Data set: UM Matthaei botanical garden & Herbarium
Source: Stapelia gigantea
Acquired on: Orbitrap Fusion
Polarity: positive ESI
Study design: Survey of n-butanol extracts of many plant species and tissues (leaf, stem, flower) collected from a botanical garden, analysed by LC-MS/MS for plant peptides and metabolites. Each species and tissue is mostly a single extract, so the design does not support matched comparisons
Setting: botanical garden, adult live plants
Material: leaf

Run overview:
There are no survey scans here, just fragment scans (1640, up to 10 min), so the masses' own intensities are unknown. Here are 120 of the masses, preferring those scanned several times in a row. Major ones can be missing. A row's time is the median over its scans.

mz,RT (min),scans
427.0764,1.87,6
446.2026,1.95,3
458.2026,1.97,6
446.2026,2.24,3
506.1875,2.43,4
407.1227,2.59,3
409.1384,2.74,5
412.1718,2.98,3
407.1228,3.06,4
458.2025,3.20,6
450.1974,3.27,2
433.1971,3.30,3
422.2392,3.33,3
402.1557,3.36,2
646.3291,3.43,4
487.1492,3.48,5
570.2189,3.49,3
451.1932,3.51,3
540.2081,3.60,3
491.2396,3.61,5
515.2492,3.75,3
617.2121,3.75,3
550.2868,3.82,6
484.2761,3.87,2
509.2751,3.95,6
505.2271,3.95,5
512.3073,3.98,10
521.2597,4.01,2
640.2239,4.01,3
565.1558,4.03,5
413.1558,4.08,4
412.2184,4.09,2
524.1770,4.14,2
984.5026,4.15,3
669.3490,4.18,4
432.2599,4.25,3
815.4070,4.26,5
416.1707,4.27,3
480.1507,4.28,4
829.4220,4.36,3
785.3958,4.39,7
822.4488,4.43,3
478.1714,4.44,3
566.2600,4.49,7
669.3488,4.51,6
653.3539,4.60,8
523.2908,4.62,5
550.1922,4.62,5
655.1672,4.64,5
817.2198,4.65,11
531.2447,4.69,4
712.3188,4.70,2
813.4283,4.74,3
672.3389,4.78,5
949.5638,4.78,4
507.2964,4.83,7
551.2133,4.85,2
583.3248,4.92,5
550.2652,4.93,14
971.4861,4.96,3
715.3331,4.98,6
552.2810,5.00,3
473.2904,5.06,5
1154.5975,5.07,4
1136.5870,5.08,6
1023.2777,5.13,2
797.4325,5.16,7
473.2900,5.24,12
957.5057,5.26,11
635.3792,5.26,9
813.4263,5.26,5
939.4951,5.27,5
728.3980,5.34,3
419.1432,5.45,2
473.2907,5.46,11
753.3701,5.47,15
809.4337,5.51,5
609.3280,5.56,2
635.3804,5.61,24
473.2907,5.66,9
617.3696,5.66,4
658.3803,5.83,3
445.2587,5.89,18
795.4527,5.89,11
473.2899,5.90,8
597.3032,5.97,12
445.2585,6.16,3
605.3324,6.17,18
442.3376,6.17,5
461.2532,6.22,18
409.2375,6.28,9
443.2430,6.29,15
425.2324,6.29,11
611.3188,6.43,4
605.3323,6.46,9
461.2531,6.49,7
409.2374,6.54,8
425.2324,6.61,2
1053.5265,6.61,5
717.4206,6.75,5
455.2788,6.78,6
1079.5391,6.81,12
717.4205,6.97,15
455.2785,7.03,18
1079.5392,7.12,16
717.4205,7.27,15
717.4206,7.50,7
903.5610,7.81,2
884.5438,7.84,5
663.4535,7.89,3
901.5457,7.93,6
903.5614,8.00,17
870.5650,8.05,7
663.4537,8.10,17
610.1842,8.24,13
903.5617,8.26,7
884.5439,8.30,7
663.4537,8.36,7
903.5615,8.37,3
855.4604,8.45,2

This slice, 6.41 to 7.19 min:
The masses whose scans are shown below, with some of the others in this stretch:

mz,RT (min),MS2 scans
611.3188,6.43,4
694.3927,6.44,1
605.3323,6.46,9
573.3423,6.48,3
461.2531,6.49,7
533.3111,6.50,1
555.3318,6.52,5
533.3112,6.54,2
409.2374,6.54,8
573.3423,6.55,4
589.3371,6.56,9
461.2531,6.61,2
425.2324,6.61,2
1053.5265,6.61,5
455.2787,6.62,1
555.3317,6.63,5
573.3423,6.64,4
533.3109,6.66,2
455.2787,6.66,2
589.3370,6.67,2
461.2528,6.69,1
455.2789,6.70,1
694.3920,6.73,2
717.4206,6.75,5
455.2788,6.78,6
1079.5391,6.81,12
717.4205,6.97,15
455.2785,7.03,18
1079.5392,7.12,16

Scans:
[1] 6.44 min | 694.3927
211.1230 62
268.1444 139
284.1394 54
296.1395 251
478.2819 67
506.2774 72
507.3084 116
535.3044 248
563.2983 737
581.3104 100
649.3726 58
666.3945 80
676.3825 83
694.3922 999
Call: Mass differences fit H2O to 676.3825. Formula: undetermined. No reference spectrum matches.

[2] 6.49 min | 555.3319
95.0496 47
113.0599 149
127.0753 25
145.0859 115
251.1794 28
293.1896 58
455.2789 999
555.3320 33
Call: Composition C33H47O7+; not identified further. This ion alone may not settle the call. (p = 0.93).
Peak assignments:
- 555.3320 precursor
- 455.2789 C28H39O5+
- 293.1896 C21H25O+
- 145.0859 C7H13O3+
- 113.0599 C6H9O2+
- 95.0496 C6H7O+

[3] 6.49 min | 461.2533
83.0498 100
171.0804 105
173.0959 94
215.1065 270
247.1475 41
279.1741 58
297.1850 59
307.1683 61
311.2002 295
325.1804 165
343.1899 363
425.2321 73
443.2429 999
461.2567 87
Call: Composition C26H37O7+; not identified further. (p = 0.97). Likely class: Steroids and steroid derivatives.
Peak assignments:
- 461.2567 precursor
- 443.2429 C26H35O6+ (H2O lost)
- 425.2321 C26H33O5+ (2 H2O lost)
- 343.1899 C21H27O4+
- 325.1804 C21H25O3+
- 311.2002 C21H27O2+
- 297.1850 C20H25O2+
- 279.1741 C20H23O+
- 247.1475 C19H19+
- 215.1065 C14H15O2+
- 173.0959 C12H13O+
- 171.0804 C12H11O+
- 83.0498 C5H7O+

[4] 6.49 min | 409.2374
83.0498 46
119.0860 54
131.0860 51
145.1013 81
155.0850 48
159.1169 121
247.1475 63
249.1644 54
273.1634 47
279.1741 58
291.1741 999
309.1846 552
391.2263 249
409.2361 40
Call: Composition C26H33O4+; not identified further. (p = 0.93).
Peak assignments:
- 409.2361 precursor
- 391.2263 C26H31O3+ (H2O lost)
- 309.1846 C21H25O2+
- 291.1741 C21H23O+
- 279.1741 C20H23O+
- 273.1634 C21H21+
- 249.1644 C19H21+
- 247.1475 C19H19+
- 159.1169 C12H15+
- 155.0850 C12H11+
- 145.1013 C11H13+
- 131.0860 C10H11+
- 119.0860 C9H11+
- 83.0498 C5H7O+

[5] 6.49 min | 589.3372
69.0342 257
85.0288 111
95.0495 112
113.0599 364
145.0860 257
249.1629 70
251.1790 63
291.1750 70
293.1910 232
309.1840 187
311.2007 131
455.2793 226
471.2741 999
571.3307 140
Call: Composition C33H49O9+; not identified further. (p = 0.97). Likely class: Steroids and steroid derivatives.
Peak assignments:
- 471.2741 C28H39O6+
- 455.2793 C28H39O5+
- 311.2007 C21H27O2+
- 309.1840 C21H25O2+
- 293.1910 C21H25O+
- 291.1750 C21H23O+
- 251.1790 C19H23+
- 249.1629 C19H21+
- 145.0860 C7H13O3+
- 113.0599 C6H9O2+
- 95.0495 C6H7O+
- 85.0288 C4H5O2+
- 69.0342 C4H5O+

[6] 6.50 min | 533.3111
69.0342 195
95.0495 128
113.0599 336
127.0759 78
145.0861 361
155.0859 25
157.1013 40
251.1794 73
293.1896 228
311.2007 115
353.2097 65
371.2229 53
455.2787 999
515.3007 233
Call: Composition C30H45O8+; not identified further. (p = 1.00).
Peak assignments:
- 515.3007 C30H43O7+ (H2O lost)
- 455.2787 C28H39O5+ (C2H6O3 lost)
- 371.2229 C23H31O4+
- 353.2097 C23H29O3+
- 311.2007 C21H27O2+
- 293.1896 C21H25O+
- 251.1794 C19H23+
- 145.0861 C7H13O3+
- 127.0759 C7H11O2+
- 113.0599 C6H9O2+
- 95.0495 C6H7O+
- 69.0342 C4H5O+

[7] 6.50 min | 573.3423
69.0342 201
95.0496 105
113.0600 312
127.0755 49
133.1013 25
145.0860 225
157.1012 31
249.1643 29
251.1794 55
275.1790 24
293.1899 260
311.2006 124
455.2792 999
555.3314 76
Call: Composition C33H49O8+; not identified further. (p = 0.98).
Peak assignments:
- 555.3314 C33H47O7+ (H2O lost)
- 455.2792 C28H39O5+
- 311.2006 C21H27O2+
- 293.1899 C21H25O+
- 251.1794 C19H23+
- 145.0860 C7H13O3+
- 127.0755 C7H11O2+
- 113.0600 C6H9O2+
- 95.0496 C6H7O+
- 69.0342 C4H5O+

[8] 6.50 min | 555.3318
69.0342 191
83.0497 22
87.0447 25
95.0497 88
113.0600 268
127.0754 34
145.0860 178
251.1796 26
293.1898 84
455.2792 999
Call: Composition C33H47O7+; not identified further. This ion alone may not settle the call. (p = 0.93).
Peak assignments:
- 455.2792 C28H39O5+
- 293.1898 C21H25O+
- 145.0860 C7H13O3+
- 113.0600 C6H9O2+
- 95.0497 C6H7O+
- 69.0342 C4H5O+

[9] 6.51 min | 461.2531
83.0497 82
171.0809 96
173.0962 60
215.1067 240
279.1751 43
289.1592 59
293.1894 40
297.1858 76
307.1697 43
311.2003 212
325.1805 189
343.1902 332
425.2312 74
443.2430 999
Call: Composition C26H37O7+; not identified further. (p = 0.97).
Peak assignments:
- 443.2430 C26H35O6+ (H2O lost)
- 425.2312 C26H33O5+ (2 H2O lost)
- 343.1902 C21H27O4+
- 325.1805 C21H25O3+
- 311.2003 C21H27O2+
- 297.1858 C20H25O2+
- 293.1894 C21H25O+
- 279.1751 C20H23O+
- 215.1067 C14H15O2+
- 173.0962 C12H13O+
- 171.0809 C12H11O+
- 83.0497 C5H7O+

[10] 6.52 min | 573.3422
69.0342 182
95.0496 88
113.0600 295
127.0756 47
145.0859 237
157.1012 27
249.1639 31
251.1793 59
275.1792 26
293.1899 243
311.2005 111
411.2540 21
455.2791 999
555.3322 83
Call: Composition C33H49O8+; not identified further. (p = 0.98).
Peak assignments:
- 555.3322 C33H47O7+ (H2O lost)
- 455.2791 C28H39O5+
- 311.2005 C21H27O2+
- 293.1899 C21H25O+
- 251.1793 C19H23+
- 145.0859 C7H13O3+
- 127.0756 C7H11O2+
- 113.0600 C6H9O2+
- 95.0496 C6H7O+
- 69.0342 C4H5O+

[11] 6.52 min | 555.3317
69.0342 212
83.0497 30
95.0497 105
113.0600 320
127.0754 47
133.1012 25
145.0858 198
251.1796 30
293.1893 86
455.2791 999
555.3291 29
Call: Composition C33H47O7+; not identified further. This ion alone may not settle the call. (p = 0.96).
Peak assignments:
- 555.3291 precursor
- 455.2791 C28H39O5+
- 293.1893 C21H25O+
- 145.0858 C7H13O3+
- 127.0754 C7H11O2+
- 113.0600 C6H9O2+
- 95.0497 C6H7O+
- 69.0342 C4H5O+

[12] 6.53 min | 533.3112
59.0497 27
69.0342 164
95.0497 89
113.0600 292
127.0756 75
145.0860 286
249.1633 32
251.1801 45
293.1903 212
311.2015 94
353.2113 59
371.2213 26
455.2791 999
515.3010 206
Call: Composition C30H45O8+; not identified further. (p = 1.00).
Peak assignments:
- 515.3010 C30H43O7+ (H2O lost)
- 455.2791 C28H39O5+ (C2H6O3 lost)
- 353.2113 C23H29O3+
- 311.2015 C21H27O2+
- 293.1903 C21H25O+
- 251.1801 C19H23+
- 145.0860 C7H13O3+
- 127.0756 C7H11O2+
- 113.0600 C6H9O2+
- 95.0497 C6H7O+
- 69.0342 C4H5O+

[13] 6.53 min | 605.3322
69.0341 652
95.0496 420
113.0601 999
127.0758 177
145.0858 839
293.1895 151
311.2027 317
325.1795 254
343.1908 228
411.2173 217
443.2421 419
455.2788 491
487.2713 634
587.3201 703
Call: Ion C33H49O10+, likely [M+H]+ of C33H48O10; structure open. (p = 0.85). Likely class: Steroids and steroid derivatives.
Peak assignments:
- 587.3201 C33H47O9+ (H2O lost)
- 487.2713 C28H39O7+
- 455.2788 C28H39O5+
- 443.2421 C26H35O6+
- 411.2173 C25H31O5+
- 343.1908 C21H27O4+
- 325.1795 C21H25O3+
- 293.1895 C21H25O+
- 145.0858 C7H13O3+
- 127.0758 C7H11O2+
- 113.0601 C6H9O2+
- 95.0496 C6H7O+
- 69.0341 C4H5O+

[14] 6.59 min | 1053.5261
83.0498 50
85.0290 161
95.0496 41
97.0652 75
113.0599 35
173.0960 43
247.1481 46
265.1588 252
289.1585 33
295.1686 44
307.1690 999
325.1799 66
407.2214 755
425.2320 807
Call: Fragments with one fitting formula: 97.0652 C6H9O+, 85.0290 C4H5O2+. Formula: undetermined. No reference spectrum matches.

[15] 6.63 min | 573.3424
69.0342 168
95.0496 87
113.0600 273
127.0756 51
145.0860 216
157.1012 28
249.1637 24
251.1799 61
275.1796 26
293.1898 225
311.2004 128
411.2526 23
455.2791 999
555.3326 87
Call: Composition C33H49O8+; not identified further. (p = 0.98).
Peak assignments:
- 555.3326 C33H47O7+ (H2O lost)
- 455.2791 C28H39O5+
- 311.2004 C21H27O2+
- 293.1898 C21H25O+
- 251.1799 C19H23+
- 145.0860 C7H13O3+
- 127.0756 C7H11O2+
- 113.0600 C6H9O2+
- 95.0496 C6H7O+
- 69.0342 C4H5O+

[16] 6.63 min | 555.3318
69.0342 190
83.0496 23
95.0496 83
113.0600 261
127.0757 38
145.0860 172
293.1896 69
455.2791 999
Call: Composition C33H47O7+; not identified further. This ion alone may not settle the call. (p = 0.92).
Peak assignments:
- 455.2791 C28H39O5+
- 293.1896 C21H25O+
- 145.0860 C7H13O3+
- 113.0600 C6H9O2+
- 95.0496 C6H7O+
- 69.0342 C4H5O+

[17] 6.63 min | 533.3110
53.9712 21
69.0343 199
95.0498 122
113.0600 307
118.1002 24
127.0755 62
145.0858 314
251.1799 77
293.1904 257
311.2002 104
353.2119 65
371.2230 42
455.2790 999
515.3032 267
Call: Composition C30H45O8+; not identified further. (p = 1.00).
Peak assignments:
- 515.3032 C30H43O7+ (H2O lost)
- 455.2790 C28H39O5+ (C2H6O3 lost)
- 371.2230 C23H31O4+
- 353.2119 C23H29O3+
- 311.2002 C21H27O2+
- 293.1904 C21H25O+
- 251.1799 C19H23+
- 145.0858 C7H13O3+
- 127.0755 C7H11O2+
- 113.0600 C6H9O2+
- 95.0498 C6H7O+
- 69.0343 C4H5O+

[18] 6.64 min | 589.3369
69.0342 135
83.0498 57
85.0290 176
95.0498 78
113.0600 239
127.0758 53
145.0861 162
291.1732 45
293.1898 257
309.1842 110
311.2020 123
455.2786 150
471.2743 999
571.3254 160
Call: Composition C33H49O9+; not identified further. (p = 0.97).
Peak assignments:
- 571.3254 C33H47O8+ (H2O lost)
- 471.2743 C28H39O6+
- 455.2786 C28H39O5+
- 311.2020 C21H27O2+
- 309.1842 C21H25O2+
- 293.1898 C21H25O+
- 291.1732 C21H23O+
- 145.0861 C7H13O3+
- 127.0758 C7H11O2+
- 113.0600 C6H9O2+
- 95.0498 C6H7O+
- 85.0290 C4H5O2+
- 83.0498 C5H7O+
- 69.0342 C4H5O+

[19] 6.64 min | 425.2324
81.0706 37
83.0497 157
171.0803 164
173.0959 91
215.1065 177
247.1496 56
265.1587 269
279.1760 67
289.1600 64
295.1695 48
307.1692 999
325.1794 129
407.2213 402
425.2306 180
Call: Composition C26H33O5+; not identified further. (p = 0.94).
Peak assignments:
- 425.2306 precursor
- 407.2213 C26H31O4+ (H2O lost)
- 325.1794 C21H25O3+
- 307.1692 C21H23O2+
- 295.1695 C20H23O2+
- 289.1600 C21H21O+
- 279.1760 C20H23O+
- 265.1587 C19H21O+
- 247.1496 C19H19+
- 215.1065 C14H15O2+
- 173.0959 C12H13O+
- 171.0803 C12H11O+
- 83.0497 C5H7O+

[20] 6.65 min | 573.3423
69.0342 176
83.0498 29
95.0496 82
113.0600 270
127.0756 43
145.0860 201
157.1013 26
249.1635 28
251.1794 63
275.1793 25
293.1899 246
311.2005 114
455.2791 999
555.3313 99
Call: Composition C33H49O8+; not identified further. (p = 0.98).
Peak assignments:
- 555.3313 C33H47O7+ (H2O lost)
- 455.2791 C28H39O5+
- 311.2005 C21H27O2+
- 293.1899 C21H25O+
- 251.1794 C19H23+
- 145.0860 C7H13O3+
- 127.0756 C7H11O2+
- 113.0600 C6H9O2+
- 95.0496 C6H7O+
- 69.0342 C4H5O+

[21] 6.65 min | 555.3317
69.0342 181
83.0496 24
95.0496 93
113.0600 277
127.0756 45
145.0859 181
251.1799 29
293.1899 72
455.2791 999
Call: Composition C33H47O7+; not identified further. This ion alone may not settle the call. (p = 0.96).
Peak assignments:
- 455.2791 C28H39O5+
- 293.1899 C21H25O+
- 145.0859 C7H13O3+
- 127.0756 C7H11O2+
- 113.0600 C6H9O2+
- 95.0496 C6H7O+
- 69.0342 C4H5O+

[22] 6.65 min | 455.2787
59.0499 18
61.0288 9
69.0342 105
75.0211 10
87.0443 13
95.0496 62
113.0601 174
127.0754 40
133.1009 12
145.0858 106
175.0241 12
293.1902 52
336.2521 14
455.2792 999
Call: Tentative composition C28H39O5+. May be an in-source fragment. (p = 0.85).
Peak assignments:
- 455.2792 precursor
- 293.1902 C21H25O+
- 145.0858 C7H13O3+
- 133.1009 C10H13+
- 127.0754 C7H11O2+
- 113.0601 C6H9O2+
- 95.0496 C6H7O+
- 87.0443 C4H7O2+
- 69.0342 C4H5O+
- 61.0288 C2H5O2+
- 59.0499 C3H7O+

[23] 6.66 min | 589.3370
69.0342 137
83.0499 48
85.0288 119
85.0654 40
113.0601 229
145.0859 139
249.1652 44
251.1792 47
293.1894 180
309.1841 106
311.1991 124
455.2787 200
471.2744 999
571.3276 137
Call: Composition C33H49O9+; not identified further. (p = 0.97). Likely class: Steroids and steroid derivatives.
Peak assignments:
- 571.3276 C33H47O8+ (H2O lost)
- 471.2744 C28H39O6+
- 455.2787 C28H39O5+
- 309.1841 C21H25O2+
- 293.1894 C21H25O+
- 251.1792 C19H23+
- 249.1652 C19H21+
- 145.0859 C7H13O3+
- 113.0601 C6H9O2+
- 85.0288 C4H5O2+
- 83.0499 C5H7O+
- 69.0342 C4H5O+

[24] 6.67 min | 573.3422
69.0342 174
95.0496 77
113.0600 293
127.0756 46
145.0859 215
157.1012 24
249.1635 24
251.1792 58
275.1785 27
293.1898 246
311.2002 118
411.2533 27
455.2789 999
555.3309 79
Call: Composition C33H49O8+; not identified further. (p = 0.98). Likely class: Steroids and steroid derivatives.
Peak assignments:
- 555.3309 C33H47O7+ (H2O lost)
- 455.2789 C28H39O5+
- 311.2002 C21H27O2+
- 293.1898 C21H25O+
- 251.1792 C19H23+
- 145.0859 C7H13O3+
- 127.0756 C7H11O2+
- 113.0600 C6H9O2+
- 95.0496 C6H7O+
- 69.0342 C4H5O+

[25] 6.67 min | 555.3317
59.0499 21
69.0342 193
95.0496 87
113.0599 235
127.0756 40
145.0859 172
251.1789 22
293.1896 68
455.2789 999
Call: Composition C33H47O7+; not identified further. This ion alone may not settle the call. (p = 0.96).
Peak assignments:
- 455.2789 C28H39O5+
- 293.1896 C21H25O+
- 145.0859 C7H13O3+
- 113.0599 C6H9O2+
- 95.0496 C6H7O+
- 69.0342 C4H5O+

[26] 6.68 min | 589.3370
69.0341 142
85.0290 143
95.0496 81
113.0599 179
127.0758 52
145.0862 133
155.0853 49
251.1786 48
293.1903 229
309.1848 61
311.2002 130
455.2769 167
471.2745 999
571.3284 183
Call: Composition C33H49O9+; not identified further. (p = 0.97).
Peak assignments:
- 571.3284 C33H47O8+ (H2O lost)
- 471.2745 C28H39O6+
- 311.2002 C21H27O2+
- 309.1848 C21H25O2+
- 293.1903 C21H25O+
- 251.1786 C19H23+
- 155.0853 C12H11+
- 145.0862 C7H13O3+
- 127.0758 C7H11O2+
- 113.0599 C6H9O2+
- 95.0496 C6H7O+
- 85.0290 C4H5O2+
- 69.0341 C4H5O+

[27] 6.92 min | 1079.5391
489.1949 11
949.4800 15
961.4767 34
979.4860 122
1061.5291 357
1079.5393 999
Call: Ion C53H84NaO21+, likely [M+Na]+ of C53H84O21; structure open. (p = 0.76).
Peak assignments:
- 1079.5393 precursor
- 1061.5291 C53H82NaO20+ (H2O lost)

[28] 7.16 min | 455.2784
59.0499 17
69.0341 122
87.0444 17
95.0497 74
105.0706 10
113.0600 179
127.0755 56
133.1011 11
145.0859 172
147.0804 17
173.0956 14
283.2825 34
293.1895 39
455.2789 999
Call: Tentative composition C28H39O5+. (p = 0.85).
Peak assignments:
- 455.2789 precursor
- 293.1895 C21H25O+
- 173.0956 C12H13O+
- 147.0804 C10H11O+
- 145.0859 C7H13O3+
- 133.1011 C10H13+
- 127.0755 C7H11O2+
- 113.0600 C6H9O2+
- 105.0706 C8H9+
- 95.0497 C6H7O+
- 87.0444 C4H7O2+
- 69.0341 C4H5O+
- 59.0499 C3H7O+

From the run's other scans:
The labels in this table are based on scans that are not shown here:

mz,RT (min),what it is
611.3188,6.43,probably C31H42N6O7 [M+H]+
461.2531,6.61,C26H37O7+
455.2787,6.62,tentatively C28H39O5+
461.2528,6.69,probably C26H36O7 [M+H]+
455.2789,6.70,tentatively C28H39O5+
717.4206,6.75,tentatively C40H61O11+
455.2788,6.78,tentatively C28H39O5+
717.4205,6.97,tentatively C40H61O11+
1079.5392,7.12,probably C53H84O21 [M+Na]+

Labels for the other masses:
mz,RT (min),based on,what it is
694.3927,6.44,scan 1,unknown
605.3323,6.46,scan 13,probably C33H48O10 [M+H]+
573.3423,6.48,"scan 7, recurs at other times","C33H49O8+ (perhaps background, or a peak's tail)"
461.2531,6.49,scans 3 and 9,C26H37O7+
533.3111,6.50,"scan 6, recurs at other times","C30H45O8+ (perhaps background, or a peak's tail)"
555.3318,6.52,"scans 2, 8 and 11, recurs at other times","probably C33H47O7+ (perhaps background, or a peak's tail)"
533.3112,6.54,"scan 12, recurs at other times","C30H45O8+ (perhaps background, or a peak's tail)"
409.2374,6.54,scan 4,C26H33O4+
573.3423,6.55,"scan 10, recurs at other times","C33H49O8+ (perhaps background, or a peak's tail)"
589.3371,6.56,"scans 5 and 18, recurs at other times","C33H49O9+ (perhaps background, or a peak's tail)"
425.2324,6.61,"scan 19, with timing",probably [M+H-2H2O]+ of the molecule that gives 461.2528 (C26H36O7)
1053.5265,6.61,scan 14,unknown
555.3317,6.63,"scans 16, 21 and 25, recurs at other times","probably C33H47O7+ (perhaps background, or a peak's tail)"
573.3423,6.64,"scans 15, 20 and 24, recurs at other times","C33H49O8+ (perhaps background, or a peak's tail)"
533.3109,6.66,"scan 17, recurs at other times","C30H45O8+ (perhaps background, or a peak's tail)"
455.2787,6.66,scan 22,tentatively C28H39O5+
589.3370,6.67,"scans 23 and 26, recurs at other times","C33H49O9+ (perhaps background, or a peak's tail)"
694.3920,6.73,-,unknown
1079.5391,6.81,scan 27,probably C53H84O21 [M+Na]+
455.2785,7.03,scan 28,tentatively C28H39O5+

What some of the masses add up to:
- At 6.69 min, 2 masses probably come from one molecule, C26H36O7: 461.2528 [M+H]+ and 425.2324 [M+H-2H2O]+.